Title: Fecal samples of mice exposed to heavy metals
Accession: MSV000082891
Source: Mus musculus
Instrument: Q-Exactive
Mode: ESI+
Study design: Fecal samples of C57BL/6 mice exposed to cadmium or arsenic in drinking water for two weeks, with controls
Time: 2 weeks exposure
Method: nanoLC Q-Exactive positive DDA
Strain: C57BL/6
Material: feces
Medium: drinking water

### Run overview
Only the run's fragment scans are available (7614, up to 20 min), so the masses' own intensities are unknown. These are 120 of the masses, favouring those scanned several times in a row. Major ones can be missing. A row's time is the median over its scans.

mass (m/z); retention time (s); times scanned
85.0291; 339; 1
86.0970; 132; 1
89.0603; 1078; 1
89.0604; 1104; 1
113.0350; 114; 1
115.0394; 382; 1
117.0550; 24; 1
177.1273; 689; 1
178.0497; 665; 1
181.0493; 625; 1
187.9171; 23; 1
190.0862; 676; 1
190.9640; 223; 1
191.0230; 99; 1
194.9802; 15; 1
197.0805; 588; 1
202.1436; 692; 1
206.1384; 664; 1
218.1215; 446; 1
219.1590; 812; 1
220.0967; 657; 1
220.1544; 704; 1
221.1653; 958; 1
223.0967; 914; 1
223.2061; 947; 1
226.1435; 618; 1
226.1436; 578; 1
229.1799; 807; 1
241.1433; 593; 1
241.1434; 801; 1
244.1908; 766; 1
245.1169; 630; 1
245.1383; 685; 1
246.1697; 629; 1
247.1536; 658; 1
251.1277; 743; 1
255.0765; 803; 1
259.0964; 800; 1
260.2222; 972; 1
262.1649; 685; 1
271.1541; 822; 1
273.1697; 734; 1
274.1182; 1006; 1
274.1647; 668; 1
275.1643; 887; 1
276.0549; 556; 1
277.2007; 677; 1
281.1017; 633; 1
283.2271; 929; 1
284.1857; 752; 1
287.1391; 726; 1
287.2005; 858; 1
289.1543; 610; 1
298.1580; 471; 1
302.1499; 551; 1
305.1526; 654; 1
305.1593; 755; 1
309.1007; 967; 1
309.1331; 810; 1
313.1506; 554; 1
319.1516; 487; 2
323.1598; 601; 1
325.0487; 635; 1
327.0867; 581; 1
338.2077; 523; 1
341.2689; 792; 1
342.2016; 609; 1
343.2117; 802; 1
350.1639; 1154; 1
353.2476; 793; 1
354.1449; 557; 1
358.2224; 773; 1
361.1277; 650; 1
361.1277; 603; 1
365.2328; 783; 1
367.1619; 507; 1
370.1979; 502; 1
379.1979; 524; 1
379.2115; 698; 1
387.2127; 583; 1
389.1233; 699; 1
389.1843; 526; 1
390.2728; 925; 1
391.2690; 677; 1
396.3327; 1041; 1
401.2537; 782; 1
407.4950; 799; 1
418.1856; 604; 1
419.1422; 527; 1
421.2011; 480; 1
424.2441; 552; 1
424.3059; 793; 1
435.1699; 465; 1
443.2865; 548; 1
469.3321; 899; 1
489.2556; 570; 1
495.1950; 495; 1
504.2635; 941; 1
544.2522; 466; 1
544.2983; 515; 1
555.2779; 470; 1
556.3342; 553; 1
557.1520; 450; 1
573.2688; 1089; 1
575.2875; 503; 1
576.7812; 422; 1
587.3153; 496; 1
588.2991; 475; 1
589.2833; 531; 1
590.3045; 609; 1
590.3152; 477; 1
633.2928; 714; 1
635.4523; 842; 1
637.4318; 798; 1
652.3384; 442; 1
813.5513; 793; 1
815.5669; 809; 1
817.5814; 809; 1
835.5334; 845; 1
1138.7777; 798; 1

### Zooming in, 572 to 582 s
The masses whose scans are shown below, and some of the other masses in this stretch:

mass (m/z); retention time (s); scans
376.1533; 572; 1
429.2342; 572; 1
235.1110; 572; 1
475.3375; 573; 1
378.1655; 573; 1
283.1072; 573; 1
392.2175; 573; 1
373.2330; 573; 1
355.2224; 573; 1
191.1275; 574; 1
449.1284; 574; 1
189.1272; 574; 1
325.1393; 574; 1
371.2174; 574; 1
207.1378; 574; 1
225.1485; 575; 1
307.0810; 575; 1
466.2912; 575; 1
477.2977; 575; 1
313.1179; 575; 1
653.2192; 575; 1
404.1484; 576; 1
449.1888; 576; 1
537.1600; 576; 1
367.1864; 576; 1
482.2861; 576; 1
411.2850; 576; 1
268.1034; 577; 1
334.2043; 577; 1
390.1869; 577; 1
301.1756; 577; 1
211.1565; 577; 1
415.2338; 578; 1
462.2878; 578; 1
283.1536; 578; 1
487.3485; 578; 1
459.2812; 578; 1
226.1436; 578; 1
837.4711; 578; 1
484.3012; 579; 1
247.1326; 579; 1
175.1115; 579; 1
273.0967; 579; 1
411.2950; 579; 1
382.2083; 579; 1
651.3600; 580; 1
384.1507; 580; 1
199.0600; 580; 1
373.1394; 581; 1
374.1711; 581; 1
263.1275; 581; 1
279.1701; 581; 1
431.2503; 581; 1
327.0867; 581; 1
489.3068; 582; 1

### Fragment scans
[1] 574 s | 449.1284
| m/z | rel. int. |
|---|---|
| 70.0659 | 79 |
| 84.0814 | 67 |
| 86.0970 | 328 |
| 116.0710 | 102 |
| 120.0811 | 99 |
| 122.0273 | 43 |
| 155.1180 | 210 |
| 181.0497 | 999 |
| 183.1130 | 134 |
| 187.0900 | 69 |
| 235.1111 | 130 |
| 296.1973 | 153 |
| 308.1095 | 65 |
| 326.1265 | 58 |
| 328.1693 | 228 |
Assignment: Small ions: 120.0811 C8H10N+, 116.0710 C5H10NO2+, 86.0970 C5H12N+, 84.0814 C5H10N+, 70.0659 C4H8N+. Tentative formulas, best first: C23H21N4O4S+ 0.12. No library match.

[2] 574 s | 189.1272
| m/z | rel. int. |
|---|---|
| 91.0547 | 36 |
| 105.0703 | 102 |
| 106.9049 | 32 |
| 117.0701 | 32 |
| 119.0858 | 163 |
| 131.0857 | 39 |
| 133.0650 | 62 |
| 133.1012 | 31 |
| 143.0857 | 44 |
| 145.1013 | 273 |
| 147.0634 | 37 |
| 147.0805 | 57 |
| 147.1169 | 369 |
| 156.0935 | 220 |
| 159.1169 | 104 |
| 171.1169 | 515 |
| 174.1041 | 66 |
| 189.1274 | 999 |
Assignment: Composition C13H17O+; not identified further.
Peak assignments:
91.0547 C7H7+ (C6H10O lost)
105.0703 C8H9+ (C5H8O lost)
117.0701 C9H9+ (C4H8O lost)
119.0858 C9H11+ (C4H6O lost)
131.0857 C10H11+ (C3H6O lost)
133.0650 C9H9O+ (C4H8 lost)
133.1012 C10H13+ (C3H4O lost)
143.0857 C11H11+ (C2H6O lost)
145.1013 C11H13+ (C2H4O lost)
147.0805 C10H11O+ (C3H6 lost)
147.1169 C11H15+ (C2H2O lost)
156.0935 C12H12+•
159.1169 C12H15+ (CH2O lost)
171.1169 C13H15+ (H2O lost)
174.1041 C12H14O+•
189.1274 C13H17O+ (precursor)

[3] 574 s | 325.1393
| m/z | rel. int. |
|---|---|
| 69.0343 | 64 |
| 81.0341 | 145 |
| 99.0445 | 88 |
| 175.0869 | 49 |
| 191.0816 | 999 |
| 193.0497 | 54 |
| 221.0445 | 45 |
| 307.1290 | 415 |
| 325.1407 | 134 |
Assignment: Likely Quinoxalinedione + 2Methyl +, Cc1cc2[nH]c(=O)c(=O)n(CC(O)C(O)C(O)CO)c2cc1C (C15H20N2O6, [M+H]+). Class: Diazanaphthalenes.
Peak assignments:
69.0343 C4H5O+
81.0341 C5H5O+
99.0445 C5H7O2+
175.0869 C10H11N2O+
191.0816 C10H11N2O2+ (piece *n1c(=O)c(=O)[nH]c2cc(C)c(C)cc21)
193.0497 C10H9O4+
221.0445 C11H9O5+
307.1290 C15H19N2O5+ (H2O lost)
325.1407 C15H21N2O6+ (precursor)
Candidates for C15H20N2O6 [M+H]+, with the chance of each:
Quinoxalinedione + 2Methyl +, Cc1cc2[nH]c(=O)c(=O)n(CC(O)C(O)C(O)CO)c2cc1C: 83%
none of these: 17%

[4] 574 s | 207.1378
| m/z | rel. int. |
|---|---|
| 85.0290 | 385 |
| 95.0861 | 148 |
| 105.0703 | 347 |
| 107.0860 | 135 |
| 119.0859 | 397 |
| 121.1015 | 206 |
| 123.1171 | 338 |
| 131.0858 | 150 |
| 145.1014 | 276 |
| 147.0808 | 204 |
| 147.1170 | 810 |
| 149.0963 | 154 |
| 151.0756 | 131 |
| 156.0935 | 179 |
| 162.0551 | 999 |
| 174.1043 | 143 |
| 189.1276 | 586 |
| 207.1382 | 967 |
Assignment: Composition C13H19O2+; not identified further.
Peak assignments:
85.0290 C4H5O2+
95.0861 C7H11+
105.0703 C8H9+
107.0860 C8H11+
119.0859 C9H11+ (C4H8O2 lost)
121.1015 C9H13+ (C4H6O2 lost)
123.1171 C9H15+ (C4H4O2 lost)
131.0858 C10H11+ (C3H8O2 lost)
145.1014 C11H13+ (C2H6O2 lost)
147.0808 C10H11O+ (C3H8O lost)
147.1170 C11H15+ (C2H4O2 lost)
149.0963 C10H13O+ (C3H6O lost)
151.0756 C9H11O2+ (C4H8 lost)
156.0935 C12H12+•
174.1043 C12H14O+•
189.1276 C13H17O+ (H2O lost)
207.1382 C13H19O2+ (precursor)

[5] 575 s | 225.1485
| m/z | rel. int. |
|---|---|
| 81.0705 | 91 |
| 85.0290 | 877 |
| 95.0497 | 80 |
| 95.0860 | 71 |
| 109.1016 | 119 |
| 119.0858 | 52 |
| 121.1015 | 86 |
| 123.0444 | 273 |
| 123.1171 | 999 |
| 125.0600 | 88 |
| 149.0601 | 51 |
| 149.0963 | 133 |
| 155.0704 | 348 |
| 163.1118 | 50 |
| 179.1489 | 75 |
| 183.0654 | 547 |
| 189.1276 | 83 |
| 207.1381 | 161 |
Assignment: Ion C13H21O3+, likely [M+H]+ of C13H20O3; structure open.
Peak assignments:
81.0705 C6H9+
85.0290 C4H5O2+
95.0497 C6H7O+
95.0860 C7H11+
109.1016 C8H13+
119.0858 C9H11+
121.1015 C9H13+
123.0444 C7H7O2+
123.1171 C9H15+
125.0600 C7H9O2+
149.0963 C10H13O+ (C3H8O2 lost)
155.0704 C8H11O3+ (C5H10 lost)
163.1118 C11H15O+ (C2H6O2 lost)
189.1276 C13H17O+ (2 H2O lost)
207.1381 C13H19O2+ (H2O lost)

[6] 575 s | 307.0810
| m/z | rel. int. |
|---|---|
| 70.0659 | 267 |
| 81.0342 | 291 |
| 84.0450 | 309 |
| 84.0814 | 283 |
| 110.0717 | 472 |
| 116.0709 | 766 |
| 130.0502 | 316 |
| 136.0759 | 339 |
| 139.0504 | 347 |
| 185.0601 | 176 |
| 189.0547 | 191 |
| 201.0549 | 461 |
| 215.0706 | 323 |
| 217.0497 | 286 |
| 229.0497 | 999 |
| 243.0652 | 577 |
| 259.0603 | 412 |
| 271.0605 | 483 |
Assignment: Losses from the precursor: 2 H2O to 271.0605, CH2O2 + H2O to 243.0652. Small ions: 139.0504 C6H7N2O2+, 130.0502 C5H8NO3+, 116.0709 C5H10NO2+, 84.0814 C5H10N+, 84.0450 C4H6NO+, 81.0342 C5H5O+, 70.0659 C4H8N+. No confident formula. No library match.

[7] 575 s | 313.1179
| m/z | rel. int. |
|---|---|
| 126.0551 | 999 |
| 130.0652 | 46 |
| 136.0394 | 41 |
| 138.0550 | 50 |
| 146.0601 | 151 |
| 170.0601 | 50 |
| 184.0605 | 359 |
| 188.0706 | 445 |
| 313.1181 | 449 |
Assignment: Tentatively Calipyridone C, Cc1cc(O)cc(=O)n1C(Cc1c[nH]c2ccccc12)C(=O)O (C17H16N2O4, [M+H]+).
Peak assignments:
126.0551 C6H8NO2+
130.0652 C9H8N+
136.0394 C7H6NO2+
138.0550 C7H8NO2+
146.0601 C9H8NO+
170.0601 C11H8NO+
184.0605 C8H10NO4+
188.0706 C11H10NO2+
313.1181 C17H17N2O4+ (precursor)
Candidates for C17H16N2O4 [M+H]+, with the chance of each:
Calipyridone C, Cc1cc(O)cc(=O)n1C(Cc1c[nH]c2ccccc12)C(=O)O: 52%
none of these: 48%

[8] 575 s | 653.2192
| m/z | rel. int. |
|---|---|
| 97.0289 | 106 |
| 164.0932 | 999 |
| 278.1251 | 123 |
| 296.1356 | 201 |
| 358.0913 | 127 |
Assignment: [M+H]+ of C24H33N10O10P; a weak lead is CN(C)c1ncnc2c1ncn2C1OC(COP(=O)(O)OCC2OC(n3cnc4c(N(C)C)ncnc43)C(O)C2O)C(O)C1O or something close to it. Class: Purine nucleotides.
Peak assignments:
97.0289 C5H5O2+
Candidates for C24H33N10O10P [M+H]+, with the chance of each:
CN(C)c1ncnc2c1ncn2C1OC(COP(=O)(O)OCC2OC(n3cnc4c(N(C)C)ncnc43)C(O)C2O)C(O)C1O: 35%
CN(C)c1ncnc2c1ncn2C1OC(COP(=O)(O)OC2C(CO)OC(n3cnc4c(N(C)C)ncnc43)C2O)C(O)C1O (in silico): 5%
CN(C)c1ncnc2c1ncn2C1OC(COP(=O)(O)OC2C(O)C(CO)OC2n2cnc3c(N(C)C)ncnc32)C(O)C1O (in silico): 5%
none of these: 55%

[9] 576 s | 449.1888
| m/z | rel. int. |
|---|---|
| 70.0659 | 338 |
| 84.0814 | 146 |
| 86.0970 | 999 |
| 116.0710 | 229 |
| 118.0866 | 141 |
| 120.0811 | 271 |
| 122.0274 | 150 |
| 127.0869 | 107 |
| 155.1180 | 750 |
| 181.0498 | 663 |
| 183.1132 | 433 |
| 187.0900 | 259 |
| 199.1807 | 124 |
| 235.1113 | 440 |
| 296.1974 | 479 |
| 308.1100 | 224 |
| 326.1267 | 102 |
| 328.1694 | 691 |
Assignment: Small ions: 120.0811 C8H10N+, 118.0866 C5H12NO2+, 116.0710 C5H10NO2+, 86.0970 C5H12N+, 84.0814 C5H10N+, 70.0659 C4H8N+. No confident formula. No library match.

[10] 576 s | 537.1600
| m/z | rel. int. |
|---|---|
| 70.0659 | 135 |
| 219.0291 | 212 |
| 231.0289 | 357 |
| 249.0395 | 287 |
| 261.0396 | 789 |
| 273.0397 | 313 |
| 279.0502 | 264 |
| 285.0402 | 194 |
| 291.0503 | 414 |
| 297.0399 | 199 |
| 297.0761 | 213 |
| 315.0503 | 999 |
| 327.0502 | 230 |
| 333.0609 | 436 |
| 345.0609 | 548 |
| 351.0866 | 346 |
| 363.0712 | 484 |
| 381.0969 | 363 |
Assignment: Small ions: 70.0659 C4H8N+. No confident formula. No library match.

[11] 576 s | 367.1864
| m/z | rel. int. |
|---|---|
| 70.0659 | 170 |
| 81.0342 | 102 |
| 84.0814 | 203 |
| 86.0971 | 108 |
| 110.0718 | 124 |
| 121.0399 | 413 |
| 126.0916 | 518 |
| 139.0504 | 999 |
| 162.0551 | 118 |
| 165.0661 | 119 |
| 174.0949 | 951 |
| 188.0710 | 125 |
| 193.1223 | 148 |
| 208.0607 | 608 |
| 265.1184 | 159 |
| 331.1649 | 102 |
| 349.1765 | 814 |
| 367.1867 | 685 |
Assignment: Ion formula probably C18H27N2O6+.
Peak assignments:
70.0659 C4H8N+
81.0342 C5H5O+
84.0814 C5H10N+
86.0971 C5H12N+
121.0399 C6H5N2O+
126.0916 C7H12NO+
139.0504 C6H7N2O2+
162.0551 C9H8NO2+
165.0661 C8H9N2O2+
188.0710 C11H10NO2+
193.1223 C12H17O2+
208.0607 C10H10NO4+
265.1184 C13H17N2O4+
331.1649 C18H23N2O4+ (2 H2O lost)
349.1765 C18H25N2O5+ (H2O lost)
367.1867 C18H27N2O6+ (precursor)

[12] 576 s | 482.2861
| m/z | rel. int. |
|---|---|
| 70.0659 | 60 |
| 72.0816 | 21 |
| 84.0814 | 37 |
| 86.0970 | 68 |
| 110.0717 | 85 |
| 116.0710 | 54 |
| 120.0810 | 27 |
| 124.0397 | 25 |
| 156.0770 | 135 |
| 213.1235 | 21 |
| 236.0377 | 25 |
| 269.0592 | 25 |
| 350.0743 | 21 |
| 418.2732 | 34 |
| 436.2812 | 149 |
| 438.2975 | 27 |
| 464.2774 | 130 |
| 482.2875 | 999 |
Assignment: Ion C24H40N3O7+, likely [M+H]+ of C24H39N3O7; structure open. Class: Carboxylic acids and derivatives.
Peak assignments:
70.0659 C4H8N+
72.0816 C4H10N+
84.0814 C5H10N+
86.0970 C5H12N+
110.0717 C5H8N3+
116.0710 C5H10NO2+
120.0810 C8H10N+
124.0397 C6H6NO2+
156.0770 C6H10N3O2+
213.1235 C10H17N2O3+
418.2732 C23H36N3O4+ (CH2O2 + H2O lost)
436.2812 C23H38N3O5+ (CH2O2 lost)
438.2975 C23H40N3O5+ (CO2 lost)
464.2774 C24H38N3O6+ (H2O lost)
482.2875 C24H40N3O7+ (precursor)

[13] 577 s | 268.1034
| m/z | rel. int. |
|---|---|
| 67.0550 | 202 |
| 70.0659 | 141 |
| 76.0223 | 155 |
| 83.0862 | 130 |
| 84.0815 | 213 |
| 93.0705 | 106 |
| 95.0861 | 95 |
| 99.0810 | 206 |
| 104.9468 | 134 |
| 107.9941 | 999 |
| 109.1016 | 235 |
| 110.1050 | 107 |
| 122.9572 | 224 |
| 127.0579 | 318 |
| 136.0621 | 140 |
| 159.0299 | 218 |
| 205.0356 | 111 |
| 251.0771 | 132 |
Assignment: Losses from the precursor: NH3 to 251.0771, C5H8O4 to 136.0621. Small ions: 70.0659 C4H8N+, 67.0550 C5H7+. No confident formula. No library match.

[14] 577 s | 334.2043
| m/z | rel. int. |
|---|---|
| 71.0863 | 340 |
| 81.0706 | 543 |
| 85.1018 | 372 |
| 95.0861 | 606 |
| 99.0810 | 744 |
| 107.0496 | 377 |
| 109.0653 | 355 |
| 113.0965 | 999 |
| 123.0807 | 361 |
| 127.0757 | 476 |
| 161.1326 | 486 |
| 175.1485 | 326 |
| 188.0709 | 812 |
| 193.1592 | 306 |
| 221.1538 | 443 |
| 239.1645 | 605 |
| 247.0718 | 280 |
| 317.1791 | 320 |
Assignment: Ion formula probably C19H28NO4+.
Peak assignments:
71.0863 C5H11+
81.0706 C6H9+
85.1018 C6H13+
95.0861 C7H11+
99.0810 C6H11O+
107.0496 C7H7O+
109.0653 C7H9O+
113.0965 C7H13O+
123.0807 C8H11O+
127.0757 C7H11O2+
161.1326 C12H17+
175.1485 C13H19+
188.0709 C11H10NO2+
193.1592 C13H21O+
221.1538 C14H21O2+
239.1645 C14H23O3+ (C5H5NO lost)

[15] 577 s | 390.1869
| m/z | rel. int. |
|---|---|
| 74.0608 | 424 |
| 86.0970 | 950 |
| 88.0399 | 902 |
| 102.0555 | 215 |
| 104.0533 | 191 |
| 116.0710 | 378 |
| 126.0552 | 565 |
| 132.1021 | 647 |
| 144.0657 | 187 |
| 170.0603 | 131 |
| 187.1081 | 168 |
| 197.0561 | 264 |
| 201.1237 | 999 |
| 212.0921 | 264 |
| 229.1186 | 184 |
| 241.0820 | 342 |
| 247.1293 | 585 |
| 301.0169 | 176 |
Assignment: Ion C16H28N3O8+, likely [M+H]+ of C16H27N3O8; structure open. Class: Polypeptides.
Peak assignments:
74.0608 C3H8NO+
86.0970 C5H12N+
88.0399 C3H6NO2+
102.0555 C4H8NO2+
116.0710 C5H10NO2+
126.0552 C6H8NO2+
132.1021 C6H14NO2+
144.0657 C6H10NO3+
170.0603 C11H8NO+
187.1081 C8H15N2O3+
197.0561 C8H9N2O4+
201.1237 C9H17N2O3+
212.0921 C10H14NO4+
229.1186 C10H17N2O4+
241.0820 C10H13N2O5+
247.1293 C10H19N2O5+

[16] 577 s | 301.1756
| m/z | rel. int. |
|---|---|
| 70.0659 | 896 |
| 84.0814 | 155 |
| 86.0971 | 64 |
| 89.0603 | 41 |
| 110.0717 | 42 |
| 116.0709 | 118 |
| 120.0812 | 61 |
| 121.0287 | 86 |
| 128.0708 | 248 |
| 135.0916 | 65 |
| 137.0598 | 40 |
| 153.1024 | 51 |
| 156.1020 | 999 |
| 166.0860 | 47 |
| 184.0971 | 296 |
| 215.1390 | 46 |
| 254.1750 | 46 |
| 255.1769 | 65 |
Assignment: Ion C14H25N2O5+, likely [M+H]+ of C14H24N2O5; structure open. Class: Carboxylic acids and derivatives.
Peak assignments:
70.0659 C4H8N+
84.0814 C5H10N+
86.0971 C5H12N+
89.0603 C4H9O2+
116.0709 C5H10NO2+
120.0812 C8H10N+
121.0287 C7H5O2+
128.0708 C6H10NO2+
135.0916 C8H11N2+
137.0598 C8H9O2+
153.1024 C8H13N2O+
156.1020 C8H14NO2+
166.0860 C9H12NO2+
184.0971 C9H14NO3+
215.1390 C10H19N2O3+ (C4H6O2 lost)

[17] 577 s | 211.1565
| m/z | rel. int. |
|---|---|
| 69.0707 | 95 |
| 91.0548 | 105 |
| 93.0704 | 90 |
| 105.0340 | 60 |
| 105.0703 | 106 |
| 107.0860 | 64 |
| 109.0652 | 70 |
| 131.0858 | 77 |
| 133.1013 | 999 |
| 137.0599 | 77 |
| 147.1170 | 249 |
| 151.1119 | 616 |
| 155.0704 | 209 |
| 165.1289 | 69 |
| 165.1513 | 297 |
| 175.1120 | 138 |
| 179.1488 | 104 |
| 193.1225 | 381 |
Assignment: Losses from the precursor: CH2O2 to 165.1513. Small ions: 165.1289 C11H17O+. Tentative formulas, best first: C10H19N4O+ 0.19. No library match.

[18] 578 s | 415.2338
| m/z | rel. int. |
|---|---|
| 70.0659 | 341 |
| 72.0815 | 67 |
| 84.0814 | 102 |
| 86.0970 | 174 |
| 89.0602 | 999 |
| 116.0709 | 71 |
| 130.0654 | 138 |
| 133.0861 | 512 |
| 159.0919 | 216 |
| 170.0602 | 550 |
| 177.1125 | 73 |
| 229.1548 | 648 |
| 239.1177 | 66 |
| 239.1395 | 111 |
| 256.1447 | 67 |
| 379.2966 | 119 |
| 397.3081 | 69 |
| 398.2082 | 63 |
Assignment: [M+H]+ of C22H30N4O4; a weak lead is CCC(C)C(NC(=O)C1CCCN1C(=O)C(N)Cc1c[nH]c2ccccc12)C(=O)O or something close to it.
Peak assignments:
70.0659 C4H8N+
72.0815 C4H10N+
84.0814 C5H10N+
86.0970 C5H12N+
116.0709 C5H10NO2+
130.0654 C9H8N+
159.0919 C10H11N2+
170.0602 C11H8NO+
229.1548 C11H21N2O3+
239.1177 C15H15N2O+
239.1395 C12H19N2O3+
256.1447 C15H18N3O+
398.2082 C22H28N3O4+ (NH3 lost)

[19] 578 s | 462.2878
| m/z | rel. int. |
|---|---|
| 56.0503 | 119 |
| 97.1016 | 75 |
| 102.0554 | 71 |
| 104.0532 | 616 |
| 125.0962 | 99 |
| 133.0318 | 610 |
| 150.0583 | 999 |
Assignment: Ion formula probably C23H44NO6S+.
Peak assignments:
56.0503 C3H6N+
97.1016 C7H13+
102.0554 C4H8NO2+
104.0532 C4H10NS+
125.0962 C8H13O+
133.0318 C5H9O2S+
150.0583 C5H12NO2S+

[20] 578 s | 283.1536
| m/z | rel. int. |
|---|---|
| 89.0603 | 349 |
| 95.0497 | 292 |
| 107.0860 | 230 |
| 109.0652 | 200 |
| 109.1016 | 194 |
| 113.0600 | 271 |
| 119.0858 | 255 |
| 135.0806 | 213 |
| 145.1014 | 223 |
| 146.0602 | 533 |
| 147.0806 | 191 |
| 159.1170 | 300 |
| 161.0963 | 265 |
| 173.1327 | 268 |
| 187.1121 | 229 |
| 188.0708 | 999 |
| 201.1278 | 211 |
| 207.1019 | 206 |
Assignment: Ion C15H23O5+, likely [M+H]+ of C15H22O5; structure open.
Peak assignments:
89.0603 C4H9O2+
95.0497 C6H7O+
107.0860 C8H11+
109.0652 C7H9O+
109.1016 C8H13+
113.0600 C6H9O2+
119.0858 C9H11+
135.0806 C9H11O+
145.1014 C11H13+
147.0806 C10H11O+
159.1170 C12H15+
161.0963 C11H13O+
173.1327 C13H17+
187.1121 C13H15O+
201.1278 C14H17O+
207.1019 C12H15O3+ (C3H8O2 lost)
Candidates for C15H22O5 [M+H]+, with the chance of each:
artemisinin, CC1CCC2C(C)C(=O)OC3OC4(C)CCC1C32OO4: 16%
CC(C=CC1(O)C2(C)COC1(C)CC(O)C2)=CC(=O)O: 8%
none of these: 76%

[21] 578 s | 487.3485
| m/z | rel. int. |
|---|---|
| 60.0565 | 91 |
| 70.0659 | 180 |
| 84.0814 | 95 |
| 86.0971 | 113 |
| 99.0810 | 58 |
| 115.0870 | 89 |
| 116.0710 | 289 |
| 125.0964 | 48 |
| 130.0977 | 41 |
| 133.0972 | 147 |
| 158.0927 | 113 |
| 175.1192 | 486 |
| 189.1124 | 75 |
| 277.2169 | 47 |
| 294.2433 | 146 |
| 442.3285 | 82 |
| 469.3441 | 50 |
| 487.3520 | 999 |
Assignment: Losses from the precursor: CH3NO to 442.3285. Tentative formulas, best first: C24H47N4O6+ 0.59. Top candidate: [M+H]+ of C24H46N4O6. If C24H47N4O6+: assigned ions: 442.3285 C23H44N3O5+, 294.2433 C18H32NO2+, 277.2169 C18H29O2+, 189.1124 C9H17O4+, 175.1192 C6H15N4O2+, 158.0927 C6H12N3O2+, 133.0972 C5H13N2O2+, 130.0977 C5H12N3O+, 125.0964 C8H13O+, 116.0710 C5H10NO2+, 115.0870 C5H11N2O+, 99.0810 C6H11O+, 86.0971 C5H12N+, 84.0814 C5H10N+, 70.0659 C4H8N+. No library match.

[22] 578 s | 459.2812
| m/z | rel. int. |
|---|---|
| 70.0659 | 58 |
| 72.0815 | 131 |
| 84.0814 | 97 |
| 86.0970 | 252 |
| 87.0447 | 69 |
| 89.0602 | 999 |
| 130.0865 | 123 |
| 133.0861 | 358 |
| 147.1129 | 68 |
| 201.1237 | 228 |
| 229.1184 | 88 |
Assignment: [M+H]+ of C21H38N4O7; a weak lead is CCC(C)C(N)C(=O)NC(CC(C)C)C(=O)NC(CC(=O)O)C(=O)NC(C(=O)O)C(C)C or something close to it. Class: Polypeptides. This scan alone may not settle the call.
Peak assignments:
70.0659 C4H8N+
72.0815 C4H10N+
84.0814 C5H10N+
86.0970 C5H12N+
87.0447 C4H7O2+
89.0602 C4H9O2+
130.0865 C6H12NO2+
133.0861 C6H13O3+
147.1129 C6H15N2O2+
201.1237 C9H17N2O3+
229.1184 C10H17N2O4+

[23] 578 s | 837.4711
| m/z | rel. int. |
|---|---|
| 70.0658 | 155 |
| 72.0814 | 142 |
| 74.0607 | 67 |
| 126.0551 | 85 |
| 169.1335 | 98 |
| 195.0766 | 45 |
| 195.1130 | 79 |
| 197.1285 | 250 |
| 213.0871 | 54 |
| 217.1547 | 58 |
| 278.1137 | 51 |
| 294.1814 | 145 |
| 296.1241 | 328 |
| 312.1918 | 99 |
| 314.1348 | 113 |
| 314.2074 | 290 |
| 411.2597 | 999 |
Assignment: Ion formula probably C39H65N8O12+.
Peak assignments:
70.0658 C4H8N+
72.0814 C4H10N+
74.0607 C3H8NO+
126.0551 C6H8NO2+
169.1335 C9H17N2O+
195.0766 C9H11N2O3+
195.1130 C10H15N2O2+
197.1285 C10H17N2O2+
213.0871 C9H13N2O4+
217.1547 C10H21N2O3+
278.1137 C13H16N3O4+
294.1814 C15H24N3O3+
314.1348 C13H20N3O6+

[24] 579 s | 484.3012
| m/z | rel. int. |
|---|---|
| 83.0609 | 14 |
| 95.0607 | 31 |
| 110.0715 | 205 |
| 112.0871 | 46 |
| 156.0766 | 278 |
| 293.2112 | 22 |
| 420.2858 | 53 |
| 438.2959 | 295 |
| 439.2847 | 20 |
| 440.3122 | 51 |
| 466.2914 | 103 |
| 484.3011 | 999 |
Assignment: Ion formula probably C24H42N3O7+. This ion alone may not settle the call.
Peak assignments:
83.0609 C4H7N2+
95.0607 C5H7N2+
110.0715 C5H8N3+
112.0871 C5H10N3+
156.0766 C6H10N3O2+
420.2858 C23H38N3O4+ (CH2O2 + H2O lost)
438.2959 C23H40N3O5+ (CH2O2 lost)
440.3122 C23H42N3O5+ (CO2 lost)
466.2914 C24H40N3O6+ (H2O lost)
484.3011 C24H42N3O7+ (precursor)

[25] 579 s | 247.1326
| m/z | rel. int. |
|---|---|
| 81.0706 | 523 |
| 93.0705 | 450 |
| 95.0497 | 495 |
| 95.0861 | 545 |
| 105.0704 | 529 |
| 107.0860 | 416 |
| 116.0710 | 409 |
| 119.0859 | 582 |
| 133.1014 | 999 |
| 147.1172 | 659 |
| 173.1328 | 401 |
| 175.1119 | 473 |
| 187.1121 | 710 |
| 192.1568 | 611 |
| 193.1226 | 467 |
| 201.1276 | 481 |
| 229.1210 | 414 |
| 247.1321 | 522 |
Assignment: Appears at about the same time as scan 20, and the two masses fit one molecule, C15H22O5, as [M+H]+ there and [M+H-2H2O]+ here. From this scan alone: Losses from the precursor: CH2O2 to 201.1276, C2H4O2 to 187.1121, C2H2O3 to 173.1328. Small ions: 173.1328 C13H17+, 147.1172 C11H15+, 133.1014 C10H13+, 119.0859 C9H11+, 107.0860 C8H11+, 105.0704 C8H9+, 95.0861 C7H11+, 95.0497 C6H7O+, 93.0705 C7H9+, 81.0706 C6H9+. No confident formula. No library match.

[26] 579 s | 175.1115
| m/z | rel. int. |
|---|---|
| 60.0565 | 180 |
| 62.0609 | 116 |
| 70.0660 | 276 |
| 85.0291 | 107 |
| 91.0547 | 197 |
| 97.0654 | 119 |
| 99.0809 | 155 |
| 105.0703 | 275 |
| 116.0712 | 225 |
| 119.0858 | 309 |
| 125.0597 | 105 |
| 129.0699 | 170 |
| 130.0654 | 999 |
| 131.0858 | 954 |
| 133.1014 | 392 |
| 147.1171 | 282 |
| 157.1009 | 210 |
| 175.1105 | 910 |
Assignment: Losses from the precursor: H2O to 157.1009, CO to 147.1171, C2H2O to 133.1014, C2H6O to 129.0699. Small ions: 157.1009 C12H13+, 147.1171 C11H15+, 133.1014 C10H13+, 131.0858 C10H11+, 130.0654 C9H8N+, 129.0699 C10H9+, 119.0858 C9H11+, 105.0703 C8H9+, 99.0809 C6H11O+, 97.0654 C6H9O+, 91.0547 C7H7+. No confident formula. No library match.

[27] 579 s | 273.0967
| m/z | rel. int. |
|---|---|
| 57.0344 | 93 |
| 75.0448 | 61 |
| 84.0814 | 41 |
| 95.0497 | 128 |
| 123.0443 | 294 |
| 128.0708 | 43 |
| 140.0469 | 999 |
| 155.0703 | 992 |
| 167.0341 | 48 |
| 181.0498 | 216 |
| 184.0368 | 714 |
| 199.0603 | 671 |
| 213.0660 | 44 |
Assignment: Ion C12H17O7+, likely [M+H]+ of C12H16O7; structure open.
Peak assignments:
57.0344 C3H5O+
75.0448 C3H7O2+
95.0497 C6H7O+
123.0443 C7H7O2+
140.0469 C7H8O3+•
155.0703 C8H11O3+
167.0341 C8H7O4+
181.0498 C9H9O4+ (C3H8O3 lost)
184.0368 C8H8O5+•
199.0603 C9H11O5+ (C3H6O2 lost)
Candidates for C12H16O7 [M+H]+, with the chance of each:
COc1cc(C(=O)O)cc(OC)c1OCC(O)CO (in silico): 13%
2,3-dihydroxypropyl 4-hydroxy-3,5-dimethoxybenzoate, COc1cc(C(=O)OCC(O)CO)cc(OC)c1O: 10%
COc1cc(C(=O)OC(CO)CO)cc(OC)c1O: 10%
COc1cc(C(=O)O)cc(OC)c1OC(CO)CO (in silico): 3%
none of these: 64%

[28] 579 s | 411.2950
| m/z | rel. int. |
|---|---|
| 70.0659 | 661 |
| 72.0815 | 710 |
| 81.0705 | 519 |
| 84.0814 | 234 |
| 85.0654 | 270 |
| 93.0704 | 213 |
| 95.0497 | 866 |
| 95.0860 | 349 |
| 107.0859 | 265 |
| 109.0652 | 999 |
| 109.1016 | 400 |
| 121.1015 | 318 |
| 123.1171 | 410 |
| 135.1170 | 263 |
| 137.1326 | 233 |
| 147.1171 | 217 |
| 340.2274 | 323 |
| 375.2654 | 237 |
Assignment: Small ions: 147.1171 C11H15+, 137.1326 C10H17+, 135.1170 C10H15+, 123.1171 C9H15+, 121.1015 C9H13+, 109.1016 C8H13+, 107.0859 C8H11+, 95.0860 C7H11+, 95.0497 C6H7O+, 93.0704 C7H9+, 85.0654 C5H9O+, 84.0814 C5H10N+, 81.0705 C6H9+, 72.0815 C4H10N+, 70.0659 C4H8N+. No confident formula. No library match.

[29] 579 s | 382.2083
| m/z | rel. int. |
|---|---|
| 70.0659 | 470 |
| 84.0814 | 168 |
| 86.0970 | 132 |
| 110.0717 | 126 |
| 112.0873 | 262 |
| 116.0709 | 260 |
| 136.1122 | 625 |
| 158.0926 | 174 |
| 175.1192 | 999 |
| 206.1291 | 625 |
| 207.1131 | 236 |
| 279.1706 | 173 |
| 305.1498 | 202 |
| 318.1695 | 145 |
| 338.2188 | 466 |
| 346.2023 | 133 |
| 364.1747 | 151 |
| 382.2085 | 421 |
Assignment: Ion formula probably C17H28N5O5+. This spectrum alone may not be enough to confirm it.
Peak assignments:
70.0659 C4H8N+
84.0814 C5H10N+
86.0970 C5H12N+
110.0717 C5H8N3+
112.0873 C5H10N3+
116.0709 C5H10NO2+
136.1122 C9H14N+
158.0926 C6H12N3O2+
175.1192 C6H15N4O2+
206.1291 C11H16N3O+
207.1131 C11H15N2O2+
279.1706 C15H23N2O3+
305.1498 C16H21N2O4+ (CH7N3O lost)
318.1695 C16H22N4O3+•
338.2188 C16H28N5O3+ (CO2 lost)
364.1747 C17H24N4O5+•
382.2085 C17H28N5O5+ (precursor)
Candidates for C17H27N5O5 [M+H]+, with the chance of each:
CC(=O)N1CCCC1C(=O)NC(C)C(=O)NCC(=O)N1CCCC1C(N)=O (in silico): 10%
none of these: 90%

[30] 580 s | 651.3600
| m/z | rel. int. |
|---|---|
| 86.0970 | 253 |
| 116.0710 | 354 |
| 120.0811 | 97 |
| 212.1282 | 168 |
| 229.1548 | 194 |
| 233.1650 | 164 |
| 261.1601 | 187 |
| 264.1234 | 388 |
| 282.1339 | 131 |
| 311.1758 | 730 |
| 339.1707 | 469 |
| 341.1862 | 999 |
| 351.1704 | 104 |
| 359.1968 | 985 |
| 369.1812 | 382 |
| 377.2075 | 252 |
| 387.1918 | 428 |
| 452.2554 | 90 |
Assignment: Ion formula probably C32H51N4O10+.
Peak assignments:
86.0970 C5H12N+
116.0710 C5H10NO2+
120.0811 C8H10N+
212.1282 C11H18NO3+
229.1548 C11H21N2O3+
233.1650 C14H21N2O+
261.1601 C15H21N2O2+
264.1234 C14H18NO4+
282.1339 C14H20NO5+
311.1758 C19H23N2O2+
339.1707 C20H23N2O3+
341.1862 C20H25N2O3+
351.1704 C21H23N2O3+
359.1968 C20H27N2O4+
369.1812 C21H25N2O4+
377.2075 C20H29N2O5+
387.1918 C21H27N2O5+

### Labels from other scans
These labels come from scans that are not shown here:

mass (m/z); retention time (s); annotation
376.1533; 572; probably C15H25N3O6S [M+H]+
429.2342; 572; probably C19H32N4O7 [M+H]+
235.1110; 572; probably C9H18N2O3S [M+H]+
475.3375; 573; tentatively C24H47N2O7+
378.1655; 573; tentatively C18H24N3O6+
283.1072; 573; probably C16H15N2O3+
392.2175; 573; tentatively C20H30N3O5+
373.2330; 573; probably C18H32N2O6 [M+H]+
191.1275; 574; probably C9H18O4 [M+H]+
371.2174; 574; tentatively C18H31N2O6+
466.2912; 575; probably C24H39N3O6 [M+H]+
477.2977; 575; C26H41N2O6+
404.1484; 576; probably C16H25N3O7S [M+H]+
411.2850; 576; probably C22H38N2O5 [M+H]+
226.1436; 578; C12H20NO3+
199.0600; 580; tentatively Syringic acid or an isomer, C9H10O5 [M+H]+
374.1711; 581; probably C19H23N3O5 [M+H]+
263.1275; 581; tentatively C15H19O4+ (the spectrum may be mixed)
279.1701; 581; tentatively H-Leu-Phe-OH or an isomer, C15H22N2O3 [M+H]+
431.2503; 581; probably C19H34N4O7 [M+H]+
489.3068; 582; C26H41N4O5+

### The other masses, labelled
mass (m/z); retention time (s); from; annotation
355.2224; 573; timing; probably [M+H-H2O]+ of the molecule that gives 373.2330 (C18H32N2O6)
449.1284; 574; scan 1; unlabelled
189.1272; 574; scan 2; C13H17O+
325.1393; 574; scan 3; likely Quinoxalinedione + 2Methyl +, C15H20N2O6 [M+H]+
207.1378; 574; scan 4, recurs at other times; C13H19O2+ (perhaps background, or a peak's tail)
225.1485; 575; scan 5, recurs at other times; probably C13H20O3 [M+H]+ (perhaps background, or a peak's tail)
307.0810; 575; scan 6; unlabelled
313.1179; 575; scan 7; tentatively Calipyridone C, C17H16N2O4 [M+H]+
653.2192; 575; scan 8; tentatively CN(C)c1ncnc2c1ncn2C1OC(COP(=O)(O)OCC2OC(n3cnc4c(N(C)C)ncnc43)C(O)C2O)C(O)C1O or an isomer, C24H33N10O10P [M+H]+
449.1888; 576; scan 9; unlabelled
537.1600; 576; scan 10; unlabelled
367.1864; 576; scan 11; tentatively C18H27N2O6+
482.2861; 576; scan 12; probably C24H39N3O7 [M+H]+
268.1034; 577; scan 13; unlabelled
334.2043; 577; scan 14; tentatively C19H28NO4+
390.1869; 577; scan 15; probably C16H27N3O8 [M+H]+
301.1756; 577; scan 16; probably C14H24N2O5 [M+H]+
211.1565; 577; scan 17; unlabelled
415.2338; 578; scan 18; tentatively CCC(C)C(NC(=O)C1CCCN1C(=O)C(N)Cc1c[nH]c2ccccc12)C(=O)O or an isomer, C22H30N4O4 [M+H]+
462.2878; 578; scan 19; tentatively C23H44NO6S+
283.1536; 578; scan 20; probably C15H22O5 [M+H]+
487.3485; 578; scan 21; unlabelled
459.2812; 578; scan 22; tentatively CCC(C)C(N)C(=O)NC(CC(C)C)C(=O)NC(CC(=O)O)C(=O)NC(C(=O)O)C(C)C or an isomer, C21H38N4O7 [M+H]+
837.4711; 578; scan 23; tentatively C39H65N8O12+
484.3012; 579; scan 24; tentatively C24H42N3O7+
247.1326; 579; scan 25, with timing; probably [M+H-2H2O]+ of the molecule that gives 283.1536 (C15H22O5)
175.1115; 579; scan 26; unlabelled
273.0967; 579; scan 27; probably C12H16O7 [M+H]+
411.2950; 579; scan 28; unlabelled
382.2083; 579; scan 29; tentatively C17H28N5O5+
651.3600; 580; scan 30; tentatively C32H51N4O10+
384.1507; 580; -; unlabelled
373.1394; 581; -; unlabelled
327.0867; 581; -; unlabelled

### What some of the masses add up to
- At 573 s, 2 masses probably come from one molecule, C18H32N2O6: 373.2330 [M+H]+ and 355.2224 [M+H-H2O]+.
- At 578 s, 2 masses probably come from one molecule, C15H22O5: 283.1536 [M+H]+ and 247.1326 [M+H-2H2O]+.